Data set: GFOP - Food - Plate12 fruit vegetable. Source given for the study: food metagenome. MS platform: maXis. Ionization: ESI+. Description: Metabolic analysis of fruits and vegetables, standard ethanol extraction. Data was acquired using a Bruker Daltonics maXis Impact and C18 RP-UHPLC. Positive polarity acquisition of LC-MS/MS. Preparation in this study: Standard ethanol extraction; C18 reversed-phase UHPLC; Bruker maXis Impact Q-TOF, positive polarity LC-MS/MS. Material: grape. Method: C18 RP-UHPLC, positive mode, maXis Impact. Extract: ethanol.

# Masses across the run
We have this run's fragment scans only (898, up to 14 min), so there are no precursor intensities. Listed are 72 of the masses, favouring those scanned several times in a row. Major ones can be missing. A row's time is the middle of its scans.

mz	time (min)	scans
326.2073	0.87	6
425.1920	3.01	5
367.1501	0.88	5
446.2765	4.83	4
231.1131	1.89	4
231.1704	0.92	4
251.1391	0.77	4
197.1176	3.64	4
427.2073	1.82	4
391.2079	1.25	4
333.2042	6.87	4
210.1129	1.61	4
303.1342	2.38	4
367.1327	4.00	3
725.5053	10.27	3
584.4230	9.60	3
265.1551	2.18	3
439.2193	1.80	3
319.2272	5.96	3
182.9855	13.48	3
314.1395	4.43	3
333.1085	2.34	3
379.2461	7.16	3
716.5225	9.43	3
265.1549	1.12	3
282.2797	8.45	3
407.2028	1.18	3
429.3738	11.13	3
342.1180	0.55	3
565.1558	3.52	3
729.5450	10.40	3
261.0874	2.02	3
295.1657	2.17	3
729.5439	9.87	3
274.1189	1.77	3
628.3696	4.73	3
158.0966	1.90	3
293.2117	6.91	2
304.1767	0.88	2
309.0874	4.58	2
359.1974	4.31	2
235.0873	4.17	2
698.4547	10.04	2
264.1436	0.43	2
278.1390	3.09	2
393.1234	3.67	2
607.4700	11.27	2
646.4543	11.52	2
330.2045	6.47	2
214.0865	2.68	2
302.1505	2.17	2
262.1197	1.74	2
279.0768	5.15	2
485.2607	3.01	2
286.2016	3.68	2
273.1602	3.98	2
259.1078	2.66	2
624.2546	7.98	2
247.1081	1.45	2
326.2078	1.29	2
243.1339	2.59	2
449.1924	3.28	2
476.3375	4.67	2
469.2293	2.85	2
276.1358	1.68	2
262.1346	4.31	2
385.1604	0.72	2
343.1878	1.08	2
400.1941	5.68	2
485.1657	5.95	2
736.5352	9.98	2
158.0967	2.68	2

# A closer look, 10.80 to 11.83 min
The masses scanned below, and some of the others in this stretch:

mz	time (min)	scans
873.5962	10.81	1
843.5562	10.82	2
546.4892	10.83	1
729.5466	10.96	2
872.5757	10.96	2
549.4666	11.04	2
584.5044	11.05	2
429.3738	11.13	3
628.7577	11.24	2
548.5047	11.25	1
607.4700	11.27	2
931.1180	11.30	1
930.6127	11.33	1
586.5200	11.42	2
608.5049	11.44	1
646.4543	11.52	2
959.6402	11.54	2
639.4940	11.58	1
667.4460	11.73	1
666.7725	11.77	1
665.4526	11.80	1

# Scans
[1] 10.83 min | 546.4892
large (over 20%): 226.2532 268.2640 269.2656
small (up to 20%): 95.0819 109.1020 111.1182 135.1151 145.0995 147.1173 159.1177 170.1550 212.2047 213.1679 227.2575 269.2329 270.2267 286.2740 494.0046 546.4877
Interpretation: Candidate ion formulas, none certain: C35H64NO3+ 0.80. The first would be C35H63NO3 as [M+H]+. Under C35H64NO3+: assigned ions: 286.2740 C17H36NO2+, 268.2640 C17H34NO+, 226.2532 C15H32N+, 159.1177 C12H15+.

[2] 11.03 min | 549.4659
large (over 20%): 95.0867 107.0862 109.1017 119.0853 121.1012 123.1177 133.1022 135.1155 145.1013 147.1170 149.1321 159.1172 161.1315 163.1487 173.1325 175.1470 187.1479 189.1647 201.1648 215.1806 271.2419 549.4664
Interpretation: C38H61O2+; most likely C38H60O2 as [M+H]+. No structure assigned. (p = 0.76).
Peak formulas, by exact mass:
m/z 95.0867 C7H11+
m/z 107.0862 C8H11+
m/z 109.1017 C8H13+
m/z 119.0853 C9H11+
m/z 121.1012 C9H13+
m/z 123.1177 C9H15+
m/z 133.1022 C10H13+
m/z 145.1013 C11H13+
m/z 147.1170 C11H15+
m/z 149.1321 C11H17+
m/z 159.1172 C12H15+
m/z 163.1487 C12H19+
m/z 173.1325 C13H17+
m/z 187.1479 C14H19+
m/z 189.1647 C14H21+
m/z 201.1648 C15H21+
m/z 215.1806 C16H23+
m/z 271.2419 C20H31+
m/z 549.4664 C38H61O2+ (precursor)

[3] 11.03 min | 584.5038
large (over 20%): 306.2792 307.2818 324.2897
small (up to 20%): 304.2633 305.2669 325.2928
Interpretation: C38H66NO3+; most likely C38H65NO3 as [M+H]+. No structure assigned. (p = 0.83).
Peak formulas, by exact mass:
m/z 304.2633 C20H34NO+
m/z 306.2792 C20H36NO+
m/z 324.2897 C20H38NO2+
Ranked candidates for C38H65NO3 [M+H]+:
CCC=CCC=CCC=CCCCCCCCC(=O)NCCOC(=O)CCCCCCCC=CCC=CCCCCC (in silico) (11%)
other (89%)

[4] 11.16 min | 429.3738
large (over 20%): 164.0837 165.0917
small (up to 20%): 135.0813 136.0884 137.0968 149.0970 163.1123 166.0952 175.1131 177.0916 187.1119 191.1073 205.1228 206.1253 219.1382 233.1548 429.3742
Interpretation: Composition C29H49O2+; not identified further. (p = 0.99).
Peak formulas, by exact mass:
m/z 137.0968 C9H13O+
m/z 149.0970 C10H13O+
m/z 163.1123 C11H15O+
m/z 164.0837 C10H12O2+•
m/z 165.0917 C10H13O2+
m/z 177.0916 C11H13O2+
m/z 191.1073 C12H15O2+
m/z 205.1228 C13H17O2+
m/z 219.1382 C14H19O2+
m/z 429.3742 C29H49O2+ (precursor)

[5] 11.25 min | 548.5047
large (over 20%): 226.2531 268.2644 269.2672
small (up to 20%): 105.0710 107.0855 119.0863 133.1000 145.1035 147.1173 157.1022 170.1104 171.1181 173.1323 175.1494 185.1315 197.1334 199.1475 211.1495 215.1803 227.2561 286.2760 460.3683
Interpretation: Candidate ion formulas, none certain: C35H66NO3+ 0.71. The first would be C35H65NO3 as [M+H]+. Under C35H66NO3+: fragments: 268.2644 C17H34NO+, 226.2531 C15H32N+, 215.1803 C16H23+, 211.1495 C16H19+, 197.1334 C15H17+, 175.1494 C13H19+, 173.1323 C13H17+, 171.1181 C13H15+, 157.1022 C12H13+, 147.1173 C11H15+, 119.0863 C9H11+, 107.0855 C8H11+, 105.0710 C8H9+.

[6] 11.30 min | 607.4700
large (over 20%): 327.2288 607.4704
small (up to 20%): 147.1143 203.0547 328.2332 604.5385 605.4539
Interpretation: C38H64NaO4+; most likely C38H64O4 as [M+Na]+. No structure assigned. (p = 0.73).
Peak formulas, by exact mass:
m/z 327.2288 C20H32NaO2+
m/z 607.4704 C38H64NaO4+ (precursor)
Ranked candidates for C38H64O4 [M+Na]+:
CCCCCC=CCC=CCC=CCC=CCCCC(=O)OC(CC=CCCCCCCCC(=O)O)CCCCCC (29%)
CCC=CCC=CCC=CC(CCCCCCCCC(=O)O)OC(=O)CCCCCCCC=CCC=CCCCCC (17%)
CCC=CCC=CCC=CCCCCCCCCCC(=O)OC(C=CCC=CCCCCC)CCCCCCC(=O)O (9%)
other (45%)

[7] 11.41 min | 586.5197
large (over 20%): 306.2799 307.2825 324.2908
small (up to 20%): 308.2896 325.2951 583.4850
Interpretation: C38H68NO3+; most likely C38H67NO3 as [M+H]+. No structure assigned. (p = 0.89).
Peak formulas, by exact mass:
m/z 306.2799 C20H36NO+
m/z 324.2908 C20H38NO2+
Ranked candidates for C38H67NO3 [M+H]+:
CCCCCC=CCC=CCCCCCCCC(=O)NCCOC(=O)CCCCCCCC=CCC=CCCCCC (in silico) (17%)
CCCCCC=CCC=CCCCCCCCC(=O)N(CCO)C(=O)CCCCCCCC=CCC=CCCCCC (14%)
other (69%)

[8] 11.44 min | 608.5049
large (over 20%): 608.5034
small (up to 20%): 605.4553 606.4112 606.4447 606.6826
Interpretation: Tentative composition C38H67NNaO3+. This ion alone may not settle the call.

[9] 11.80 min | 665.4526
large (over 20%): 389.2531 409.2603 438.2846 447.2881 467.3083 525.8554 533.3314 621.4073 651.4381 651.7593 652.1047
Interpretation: Tentative composition C42H64O4P+. The selected precursor is its M+2 isotope peak.

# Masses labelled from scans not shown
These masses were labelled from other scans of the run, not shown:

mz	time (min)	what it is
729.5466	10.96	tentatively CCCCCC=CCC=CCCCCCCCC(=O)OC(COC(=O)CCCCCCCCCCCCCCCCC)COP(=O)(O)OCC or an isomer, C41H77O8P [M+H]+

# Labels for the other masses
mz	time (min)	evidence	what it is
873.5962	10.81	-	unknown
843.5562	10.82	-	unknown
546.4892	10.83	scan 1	unknown
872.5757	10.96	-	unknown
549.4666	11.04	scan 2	probably C38H60O2 [M+H]+
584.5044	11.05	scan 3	probably C38H65NO3 [M+H]+
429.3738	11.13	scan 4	C29H49O2+
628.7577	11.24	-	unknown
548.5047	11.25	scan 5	unknown
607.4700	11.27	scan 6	probably C38H64O4 [M+Na]+
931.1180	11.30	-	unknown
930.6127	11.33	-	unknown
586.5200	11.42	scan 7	probably C38H67NO3 [M+H]+
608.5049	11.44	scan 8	tentatively C38H67NNaO3+
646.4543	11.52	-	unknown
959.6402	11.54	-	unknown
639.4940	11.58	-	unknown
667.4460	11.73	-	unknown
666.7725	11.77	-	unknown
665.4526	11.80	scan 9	perhaps an isotope peak of C42H64O4P+